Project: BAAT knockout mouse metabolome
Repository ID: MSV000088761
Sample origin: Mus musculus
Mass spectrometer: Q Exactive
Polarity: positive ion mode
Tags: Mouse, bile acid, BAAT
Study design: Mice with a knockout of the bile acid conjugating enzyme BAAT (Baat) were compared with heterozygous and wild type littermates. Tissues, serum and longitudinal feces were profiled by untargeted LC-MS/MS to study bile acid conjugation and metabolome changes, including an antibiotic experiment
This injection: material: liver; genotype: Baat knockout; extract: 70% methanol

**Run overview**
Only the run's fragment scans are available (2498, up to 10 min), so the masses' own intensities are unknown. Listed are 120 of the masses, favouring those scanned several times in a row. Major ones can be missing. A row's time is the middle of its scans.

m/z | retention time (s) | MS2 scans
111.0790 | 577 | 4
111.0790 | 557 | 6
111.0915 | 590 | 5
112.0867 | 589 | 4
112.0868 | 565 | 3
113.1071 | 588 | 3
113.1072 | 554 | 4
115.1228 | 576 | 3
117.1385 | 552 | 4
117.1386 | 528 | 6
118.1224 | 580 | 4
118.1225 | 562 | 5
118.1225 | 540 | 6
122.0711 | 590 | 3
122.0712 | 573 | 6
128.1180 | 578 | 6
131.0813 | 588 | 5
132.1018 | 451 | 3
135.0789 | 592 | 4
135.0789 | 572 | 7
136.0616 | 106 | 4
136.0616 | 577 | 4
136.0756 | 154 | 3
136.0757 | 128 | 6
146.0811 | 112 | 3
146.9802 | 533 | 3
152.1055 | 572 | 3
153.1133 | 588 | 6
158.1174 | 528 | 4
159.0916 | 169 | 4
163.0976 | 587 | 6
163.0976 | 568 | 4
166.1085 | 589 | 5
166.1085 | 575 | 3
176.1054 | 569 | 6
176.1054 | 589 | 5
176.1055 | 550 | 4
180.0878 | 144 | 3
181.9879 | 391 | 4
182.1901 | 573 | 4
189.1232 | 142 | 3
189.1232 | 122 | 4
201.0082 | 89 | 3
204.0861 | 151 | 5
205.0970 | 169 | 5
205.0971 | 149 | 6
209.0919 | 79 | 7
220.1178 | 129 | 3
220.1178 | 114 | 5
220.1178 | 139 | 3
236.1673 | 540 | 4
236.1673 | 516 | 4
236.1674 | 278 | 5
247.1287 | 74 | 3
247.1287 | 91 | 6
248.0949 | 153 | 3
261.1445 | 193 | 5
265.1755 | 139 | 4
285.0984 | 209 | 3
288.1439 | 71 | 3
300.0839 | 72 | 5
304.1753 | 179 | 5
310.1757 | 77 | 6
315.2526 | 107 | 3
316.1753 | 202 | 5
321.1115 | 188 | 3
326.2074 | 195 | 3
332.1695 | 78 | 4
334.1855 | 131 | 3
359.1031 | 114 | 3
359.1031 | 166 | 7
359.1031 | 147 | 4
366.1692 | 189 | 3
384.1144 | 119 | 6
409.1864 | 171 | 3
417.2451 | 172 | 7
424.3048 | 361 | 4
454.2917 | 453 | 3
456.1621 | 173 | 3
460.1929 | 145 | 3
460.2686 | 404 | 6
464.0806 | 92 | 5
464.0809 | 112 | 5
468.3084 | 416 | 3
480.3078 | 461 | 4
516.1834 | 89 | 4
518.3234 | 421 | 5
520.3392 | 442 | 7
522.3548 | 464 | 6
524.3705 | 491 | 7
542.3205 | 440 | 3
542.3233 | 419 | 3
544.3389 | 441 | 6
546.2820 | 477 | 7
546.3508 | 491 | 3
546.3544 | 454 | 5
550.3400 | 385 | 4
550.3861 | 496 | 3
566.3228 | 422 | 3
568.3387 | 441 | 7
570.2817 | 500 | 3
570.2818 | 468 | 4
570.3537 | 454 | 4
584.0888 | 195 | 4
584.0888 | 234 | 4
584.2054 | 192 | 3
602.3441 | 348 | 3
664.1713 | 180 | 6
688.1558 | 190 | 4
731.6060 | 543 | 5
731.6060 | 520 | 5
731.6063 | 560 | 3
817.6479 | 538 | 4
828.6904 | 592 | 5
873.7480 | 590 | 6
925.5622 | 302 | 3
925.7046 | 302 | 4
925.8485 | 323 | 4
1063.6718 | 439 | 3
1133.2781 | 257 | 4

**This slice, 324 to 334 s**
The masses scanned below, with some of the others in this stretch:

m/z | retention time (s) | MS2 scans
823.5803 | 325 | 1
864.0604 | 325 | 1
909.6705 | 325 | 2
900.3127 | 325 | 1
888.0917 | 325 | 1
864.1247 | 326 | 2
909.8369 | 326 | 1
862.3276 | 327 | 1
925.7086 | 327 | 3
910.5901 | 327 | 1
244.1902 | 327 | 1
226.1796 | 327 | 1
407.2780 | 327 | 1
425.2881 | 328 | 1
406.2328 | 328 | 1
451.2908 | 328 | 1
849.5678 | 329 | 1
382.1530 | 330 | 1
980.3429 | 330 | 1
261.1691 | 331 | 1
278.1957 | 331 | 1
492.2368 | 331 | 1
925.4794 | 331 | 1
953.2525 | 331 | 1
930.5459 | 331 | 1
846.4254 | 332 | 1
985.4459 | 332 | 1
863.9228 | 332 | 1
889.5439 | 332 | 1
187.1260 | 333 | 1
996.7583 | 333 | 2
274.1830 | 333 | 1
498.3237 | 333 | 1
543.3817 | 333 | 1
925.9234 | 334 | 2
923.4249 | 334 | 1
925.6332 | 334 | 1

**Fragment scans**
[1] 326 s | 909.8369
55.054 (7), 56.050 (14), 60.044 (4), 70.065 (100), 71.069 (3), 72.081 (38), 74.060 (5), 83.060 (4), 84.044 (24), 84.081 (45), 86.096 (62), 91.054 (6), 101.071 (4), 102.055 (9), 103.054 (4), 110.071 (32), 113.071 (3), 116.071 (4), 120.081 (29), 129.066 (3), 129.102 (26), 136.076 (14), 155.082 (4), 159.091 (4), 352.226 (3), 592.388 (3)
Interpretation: By mass alone: 136.076 C8H10NO+, 129.102 C6H13N2O+, 120.081 C8H10N+, 110.071 C5H8N3+, 102.055 C4H8NO2+, 91.054 C7H7+, 86.096 C5H12N+, 84.081 C5H10N+, 84.044 C4H6NO+, 72.081 C4H10N+, 70.065 C4H8N+, 56.050 C3H6N+, 55.054 C4H7+.

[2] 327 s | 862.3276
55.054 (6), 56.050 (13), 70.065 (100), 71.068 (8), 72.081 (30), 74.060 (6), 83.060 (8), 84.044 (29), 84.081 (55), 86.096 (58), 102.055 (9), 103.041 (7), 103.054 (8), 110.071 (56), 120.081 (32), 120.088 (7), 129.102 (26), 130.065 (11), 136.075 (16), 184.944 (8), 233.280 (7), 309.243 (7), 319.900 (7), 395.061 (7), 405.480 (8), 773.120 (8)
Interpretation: By mass alone: 130.065 C9H8N+, 120.081 C8H10N+, 103.054 C8H7+, 102.055 C4H8NO2+, 86.096 C5H12N+, 84.081 C5H10N+, 84.044 C4H6NO+, 83.060 C4H7N2+, 74.060 C3H8NO+, 72.081 C4H10N+, 70.065 C4H8N+, 56.050 C3H6N+, 55.054 C4H7+.

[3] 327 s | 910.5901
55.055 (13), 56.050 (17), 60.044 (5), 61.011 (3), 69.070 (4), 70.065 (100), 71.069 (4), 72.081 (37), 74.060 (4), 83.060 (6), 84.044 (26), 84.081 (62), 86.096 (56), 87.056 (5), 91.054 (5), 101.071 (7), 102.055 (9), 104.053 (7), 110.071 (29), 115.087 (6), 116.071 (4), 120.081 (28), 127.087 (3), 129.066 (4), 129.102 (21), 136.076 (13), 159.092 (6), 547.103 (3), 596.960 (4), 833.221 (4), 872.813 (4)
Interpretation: By mass alone: 159.092 C10H11N2+, 136.076 C8H10NO+, 129.102 C6H13N2O+, 120.081 C8H10N+, 115.087 C5H11N2O+, 102.055 C4H8NO2+, 101.071 C4H9N2O+, 87.056 C3H7N2O+, 86.096 C5H12N+, 84.081 C5H10N+, 84.044 C4H6NO+, 83.060 C4H7N2+, 72.081 C4H10N+, 70.065 C4H8N+, 56.050 C3H6N+, 55.055 C4H7+.

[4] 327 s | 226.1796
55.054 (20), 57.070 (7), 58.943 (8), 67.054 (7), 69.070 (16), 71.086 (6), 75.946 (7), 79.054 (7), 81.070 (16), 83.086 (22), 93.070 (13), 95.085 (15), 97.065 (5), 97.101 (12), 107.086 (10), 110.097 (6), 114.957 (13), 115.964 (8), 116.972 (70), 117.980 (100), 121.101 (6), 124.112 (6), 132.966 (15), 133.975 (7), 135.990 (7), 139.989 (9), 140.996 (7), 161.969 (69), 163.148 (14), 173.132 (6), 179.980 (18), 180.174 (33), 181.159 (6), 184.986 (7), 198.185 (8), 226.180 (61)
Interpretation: Best ion formula, uncertain: C13H24NO2+. Some main peaks are unassigned, so the spectrum may be mixed.

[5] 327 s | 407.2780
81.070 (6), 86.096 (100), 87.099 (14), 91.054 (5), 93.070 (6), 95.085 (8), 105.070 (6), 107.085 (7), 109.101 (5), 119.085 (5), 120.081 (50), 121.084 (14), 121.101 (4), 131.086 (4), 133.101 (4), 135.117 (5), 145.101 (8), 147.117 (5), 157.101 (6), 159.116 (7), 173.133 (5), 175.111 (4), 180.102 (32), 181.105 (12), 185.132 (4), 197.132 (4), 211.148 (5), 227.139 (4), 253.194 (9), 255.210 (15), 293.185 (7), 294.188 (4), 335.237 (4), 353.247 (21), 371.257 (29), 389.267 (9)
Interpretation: Precursor loses 2 H2O to 371.257, 3 H2O to 353.247. By mass alone: 173.133 C13H17+, 159.116 C12H15+, 157.101 C12H13+, 145.101 C11H13+, 120.081 C8H10N+, 107.085 C8H11+, 105.070 C8H9+, 95.085 C7H11+, 93.070 C7H9+, 86.096 C5H12N+, 81.070 C6H9+.

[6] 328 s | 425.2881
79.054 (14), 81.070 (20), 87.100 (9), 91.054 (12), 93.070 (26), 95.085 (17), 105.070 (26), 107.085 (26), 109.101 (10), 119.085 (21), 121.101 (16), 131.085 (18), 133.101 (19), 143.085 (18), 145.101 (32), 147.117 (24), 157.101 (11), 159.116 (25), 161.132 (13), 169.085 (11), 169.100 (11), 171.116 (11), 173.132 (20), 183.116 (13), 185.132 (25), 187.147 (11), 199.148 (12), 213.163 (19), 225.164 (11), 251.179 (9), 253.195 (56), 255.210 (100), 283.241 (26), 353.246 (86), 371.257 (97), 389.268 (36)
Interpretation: Ion C24H41O6+, likely [M+H]+ of C24H40O6; structure open. Estimated probability 0.92.
Peak assignments: 79.054 = C6H7+; 81.070 = C6H9+; 91.054 = C7H7+; 93.070 = C7H9+; 95.085 = C7H11+; 105.070 = C8H9+; 107.085 = C8H11+; 109.101 = C8H13+; 119.085 = C9H11+; 121.101 = C9H13+; 131.085 = C10H11+; 133.101 = C10H13+; 143.085 = C11H11+; 145.101 = C11H13+; 147.117 = C11H15+; 157.101 = C12H13+; 159.116 = C12H15+; 161.132 = C12H17+; 169.085 = C9H13O3+; 169.100 = C13H13+; 171.116 = C13H15+; 173.132 = C13H17+; 183.116 = C14H15+; 185.132 = C14H17+; 199.148 = C15H19+; 213.163 = C16H21+; 225.164 = C17H21+; 283.241 = C21H31+; 353.246 = C24H33O2+; 371.257 = C24H35O3+; 389.268 = C24H37O4+

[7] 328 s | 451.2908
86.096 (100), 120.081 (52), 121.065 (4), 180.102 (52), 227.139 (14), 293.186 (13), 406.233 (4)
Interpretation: Best ion formula, uncertain: C23H39N4O5+. Another ion of the same compound would help confirm this. Estimated probability 0.65.
Peak assignments: 86.096 = C5H12N+; 120.081 = C8H10N+; 180.102 = C10H14NO2+; 227.139 = C11H19N2O3+; 293.186 = C16H25N2O3+; 406.233 = C21H32N3O5+

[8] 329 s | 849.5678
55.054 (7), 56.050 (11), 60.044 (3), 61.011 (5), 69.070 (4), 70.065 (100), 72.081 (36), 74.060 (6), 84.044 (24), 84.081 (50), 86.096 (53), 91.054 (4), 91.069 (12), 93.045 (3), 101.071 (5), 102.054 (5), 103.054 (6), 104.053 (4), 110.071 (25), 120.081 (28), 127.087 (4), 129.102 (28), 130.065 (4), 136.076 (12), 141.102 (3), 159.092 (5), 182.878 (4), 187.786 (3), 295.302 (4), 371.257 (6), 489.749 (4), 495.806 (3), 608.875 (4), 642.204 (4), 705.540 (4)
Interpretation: By mass alone: 159.092 C10H11N2+, 136.076 C8H10NO+, 120.081 C8H10N+, 110.071 C5H8N3+, 103.054 C8H7+, 86.096 C5H12N+, 84.081 C5H10N+, 84.044 C4H6NO+, 74.060 C3H8NO+, 72.081 C4H10N+, 70.065 C4H8N+, 56.050 C3H6N+, 55.054 C4H7+.

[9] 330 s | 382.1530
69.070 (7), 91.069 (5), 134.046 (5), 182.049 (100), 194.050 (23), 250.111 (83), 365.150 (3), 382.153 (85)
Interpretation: Likely CSc1nc(NCC=C(C)C)c2ncn(C3OC(CO)C(O)C3O)c2n1 (C16H23N5O4S, [M+H]+). Estimated probability 0.78.
Peak assignments: 69.070 = C5H9+; 134.046 = C5H4N5+; 182.049 = C6H8N5S+; 194.050 = C7H8N5S+; 250.111 = C11H16N5S+; 382.153 = C16H24N5O4S+ (precursor)
Chance of each structure for C16H23N5O4S [M+H]+: CSc1nc(NCC=C(C)C)c2ncn(C3OC(CO)C(O)C3O)c2n1, p=78%; none of these, p=22%

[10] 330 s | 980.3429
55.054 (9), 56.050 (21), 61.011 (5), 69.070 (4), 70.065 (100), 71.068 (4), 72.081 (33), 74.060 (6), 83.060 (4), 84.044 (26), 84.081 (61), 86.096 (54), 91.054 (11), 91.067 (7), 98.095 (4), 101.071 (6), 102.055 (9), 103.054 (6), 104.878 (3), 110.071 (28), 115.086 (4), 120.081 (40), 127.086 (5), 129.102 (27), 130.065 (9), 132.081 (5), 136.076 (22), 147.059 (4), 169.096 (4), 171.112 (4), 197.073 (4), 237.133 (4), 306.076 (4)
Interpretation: By mass alone: 136.076 C8H10NO+, 132.081 C9H10N+, 130.065 C9H8N+, 120.081 C8H10N+, 103.054 C8H7+, 102.055 C4H8NO2+, 101.071 C4H9N2O+, 91.054 C7H7+, 86.096 C5H12N+, 84.081 C5H10N+, 84.044 C4H6NO+, 74.060 C3H8NO+, 72.081 C4H10N+, 70.065 C4H8N+, 56.050 C3H6N+, 55.054 C4H7+.

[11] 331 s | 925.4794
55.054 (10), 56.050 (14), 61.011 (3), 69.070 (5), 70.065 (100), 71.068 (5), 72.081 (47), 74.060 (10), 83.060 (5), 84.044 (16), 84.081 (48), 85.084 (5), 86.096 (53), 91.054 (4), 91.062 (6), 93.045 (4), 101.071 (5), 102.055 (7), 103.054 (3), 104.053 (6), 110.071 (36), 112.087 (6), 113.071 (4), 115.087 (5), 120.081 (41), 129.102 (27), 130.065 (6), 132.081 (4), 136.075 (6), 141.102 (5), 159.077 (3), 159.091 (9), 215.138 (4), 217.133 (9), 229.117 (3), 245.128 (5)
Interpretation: By mass alone: 159.091 C10H11N2+, 136.075 C8H10NO+, 130.065 C9H8N+, 120.081 C8H10N+, 115.087 C5H11N2O+, 112.087 C5H10N3+, 102.055 C4H8NO2+, 86.096 C5H12N+, 84.081 C5H10N+, 84.044 C4H6NO+, 83.060 C4H7N2+, 74.060 C3H8NO+, 72.081 C4H10N+, 70.065 C4H8N+, 69.070 C5H9+, 56.050 C3H6N+, 55.054 C4H7+.

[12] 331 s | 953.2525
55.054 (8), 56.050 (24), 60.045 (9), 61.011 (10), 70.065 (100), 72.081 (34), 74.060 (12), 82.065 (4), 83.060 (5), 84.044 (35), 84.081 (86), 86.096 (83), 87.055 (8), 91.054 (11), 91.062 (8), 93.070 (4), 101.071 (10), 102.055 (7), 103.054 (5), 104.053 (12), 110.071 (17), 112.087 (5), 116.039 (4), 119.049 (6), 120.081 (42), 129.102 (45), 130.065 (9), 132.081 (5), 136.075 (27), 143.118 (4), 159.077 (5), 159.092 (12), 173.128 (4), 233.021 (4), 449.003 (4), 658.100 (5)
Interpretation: By mass alone: 159.092 C10H11N2+, 132.081 C9H10N+, 130.065 C9H8N+, 129.102 C6H13N2O+, 120.081 C8H10N+, 110.071 C5H8N3+, 103.054 C8H7+, 102.055 C4H8NO2+, 101.071 C4H9N2O+, 91.054 C7H7+, 87.055 C3H7N2O+, 86.096 C5H12N+, 84.081 C5H10N+, 84.044 C4H6NO+, 74.060 C3H8NO+, 72.081 C4H10N+, 70.065 C4H8N+, 60.045 C2H6NO+, 56.050 C3H6N+, 55.054 C4H7+.

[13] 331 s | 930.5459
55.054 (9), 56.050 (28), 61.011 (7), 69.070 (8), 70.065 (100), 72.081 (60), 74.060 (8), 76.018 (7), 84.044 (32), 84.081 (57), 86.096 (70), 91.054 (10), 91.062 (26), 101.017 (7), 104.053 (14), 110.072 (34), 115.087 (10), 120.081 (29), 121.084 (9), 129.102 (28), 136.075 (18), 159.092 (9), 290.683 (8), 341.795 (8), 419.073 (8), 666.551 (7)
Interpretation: By mass alone: 129.102 C6H13N2O+, 120.081 C8H10N+, 115.087 C5H11N2O+, 91.054 C7H7+, 86.096 C5H12N+, 84.081 C5H10N+, 84.044 C4H6NO+, 74.060 C3H8NO+, 72.081 C4H10N+, 70.065 C4H8N+, 69.070 C5H9+, 56.050 C3H6N+, 55.054 C4H7+.

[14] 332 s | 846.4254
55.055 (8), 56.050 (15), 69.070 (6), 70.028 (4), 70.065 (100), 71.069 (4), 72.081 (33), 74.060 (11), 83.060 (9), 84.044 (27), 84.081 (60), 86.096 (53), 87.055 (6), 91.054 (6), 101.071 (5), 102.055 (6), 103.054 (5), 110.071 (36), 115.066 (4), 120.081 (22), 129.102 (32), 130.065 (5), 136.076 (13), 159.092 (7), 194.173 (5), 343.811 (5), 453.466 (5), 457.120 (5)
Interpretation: By mass alone: 159.092 C10H11N2+, 136.076 C8H10NO+, 130.065 C9H8N+, 129.102 C6H13N2O+, 120.081 C8H10N+, 102.055 C4H8NO2+, 91.054 C7H7+, 87.055 C3H7N2O+, 86.096 C5H12N+, 84.081 C5H10N+, 84.044 C4H6NO+, 83.060 C4H7N2+, 74.060 C3H8NO+, 72.081 C4H10N+, 70.065 C4H8N+, 69.070 C5H9+, 56.050 C3H6N+, 55.055 C4H7+.

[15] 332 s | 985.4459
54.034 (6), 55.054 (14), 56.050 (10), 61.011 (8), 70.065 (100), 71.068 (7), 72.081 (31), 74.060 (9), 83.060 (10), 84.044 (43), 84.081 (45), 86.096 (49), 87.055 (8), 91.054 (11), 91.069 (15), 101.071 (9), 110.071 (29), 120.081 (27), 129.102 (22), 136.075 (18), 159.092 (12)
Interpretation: By mass alone: 159.092 C10H11N2+, 136.075 C8H10NO+, 129.102 C6H13N2O+, 120.081 C8H10N+, 101.071 C4H9N2O+, 91.054 C7H7+, 87.055 C3H7N2O+, 86.096 C5H12N+, 84.081 C5H10N+, 84.044 C4H6NO+, 83.060 C4H7N2+, 74.060 C3H8NO+, 72.081 C4H10N+, 70.065 C4H8N+, 56.050 C3H6N+, 55.054 C4H7+, 54.034 C3H4N+.

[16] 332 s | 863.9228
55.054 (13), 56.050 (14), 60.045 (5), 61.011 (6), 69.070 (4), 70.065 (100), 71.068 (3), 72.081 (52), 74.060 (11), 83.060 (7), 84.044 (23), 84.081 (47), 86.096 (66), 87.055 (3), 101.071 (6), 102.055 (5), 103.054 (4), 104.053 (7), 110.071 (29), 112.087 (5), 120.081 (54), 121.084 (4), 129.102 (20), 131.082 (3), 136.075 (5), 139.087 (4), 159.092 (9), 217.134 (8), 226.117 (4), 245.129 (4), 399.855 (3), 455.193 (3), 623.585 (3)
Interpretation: By mass alone: 159.092 C10H11N2+, 129.102 C6H13N2O+, 120.081 C8H10N+, 110.071 C5H8N3+, 102.055 C4H8NO2+, 101.071 C4H9N2O+, 86.096 C5H12N+, 84.081 C5H10N+, 84.044 C4H6NO+, 83.060 C4H7N2+, 74.060 C3H8NO+, 72.081 C4H10N+, 70.065 C4H8N+, 60.045 C2H6NO+, 56.050 C3H6N+, 55.054 C4H7+.

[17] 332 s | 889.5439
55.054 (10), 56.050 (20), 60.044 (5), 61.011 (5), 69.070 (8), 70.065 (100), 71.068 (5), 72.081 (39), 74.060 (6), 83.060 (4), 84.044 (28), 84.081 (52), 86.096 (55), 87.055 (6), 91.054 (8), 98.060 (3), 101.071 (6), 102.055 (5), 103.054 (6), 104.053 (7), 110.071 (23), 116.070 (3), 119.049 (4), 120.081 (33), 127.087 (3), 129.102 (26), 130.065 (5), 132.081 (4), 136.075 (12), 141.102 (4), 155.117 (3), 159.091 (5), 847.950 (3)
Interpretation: By mass alone: 159.091 C10H11N2+, 130.065 C9H8N+, 129.102 C6H13N2O+, 120.081 C8H10N+, 110.071 C5H8N3+, 103.054 C8H7+, 102.055 C4H8NO2+, 101.071 C4H9N2O+, 91.054 C7H7+, 87.055 C3H7N2O+, 86.096 C5H12N+, 84.081 C5H10N+, 84.044 C4H6NO+, 74.060 C3H8NO+, 72.081 C4H10N+, 70.065 C4H8N+, 69.070 C5H9+, 56.050 C3H6N+, 55.054 C4H7+.

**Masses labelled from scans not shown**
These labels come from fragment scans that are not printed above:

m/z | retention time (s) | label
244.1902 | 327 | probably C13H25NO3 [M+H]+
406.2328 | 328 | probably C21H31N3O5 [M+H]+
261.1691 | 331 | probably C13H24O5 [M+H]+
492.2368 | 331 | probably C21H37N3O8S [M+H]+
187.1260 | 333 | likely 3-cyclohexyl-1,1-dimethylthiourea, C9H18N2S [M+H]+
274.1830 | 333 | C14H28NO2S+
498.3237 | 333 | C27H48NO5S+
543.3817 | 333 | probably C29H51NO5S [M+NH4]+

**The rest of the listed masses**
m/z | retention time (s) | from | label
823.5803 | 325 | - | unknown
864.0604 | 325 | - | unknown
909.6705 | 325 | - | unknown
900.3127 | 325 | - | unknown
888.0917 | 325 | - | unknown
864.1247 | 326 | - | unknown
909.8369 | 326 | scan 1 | unknown
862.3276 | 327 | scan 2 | unknown
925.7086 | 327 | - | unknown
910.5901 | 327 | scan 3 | unknown
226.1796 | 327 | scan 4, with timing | probably [M+H-H2O]+ of the molecule that gives 244.1902 (C13H25NO3)
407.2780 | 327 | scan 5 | unknown
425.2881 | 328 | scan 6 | probably C24H40O6 [M+H]+
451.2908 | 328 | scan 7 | tentatively C23H39N4O5+
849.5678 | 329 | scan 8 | unknown
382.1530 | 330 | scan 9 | likely CSc1nc(NCC=C(C)C)c2ncn(C3OC(CO)C(O)C3O)c2n1, C16H23N5O4S [M+H]+
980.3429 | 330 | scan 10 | unknown
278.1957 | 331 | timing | probably [M+NH4]+ of the molecule that gives 261.1691 (C13H24O5)
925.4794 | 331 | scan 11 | unknown
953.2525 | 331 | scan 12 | unknown
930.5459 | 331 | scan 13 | unknown
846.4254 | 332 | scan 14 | unknown
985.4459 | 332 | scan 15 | unknown
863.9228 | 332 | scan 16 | unknown
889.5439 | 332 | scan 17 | unknown
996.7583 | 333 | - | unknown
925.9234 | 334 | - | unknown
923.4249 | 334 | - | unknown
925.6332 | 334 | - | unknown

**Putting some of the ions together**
- At 327 s, 2 masses probably come from one molecule, C13H25NO3: 244.1902 [M+H]+ and 226.1796 [M+H-H2O]+.
- At 331 s, 2 masses probably come from one molecule, C13H24O5: 261.1691 [M+H]+ and 278.1957 [M+NH4]+.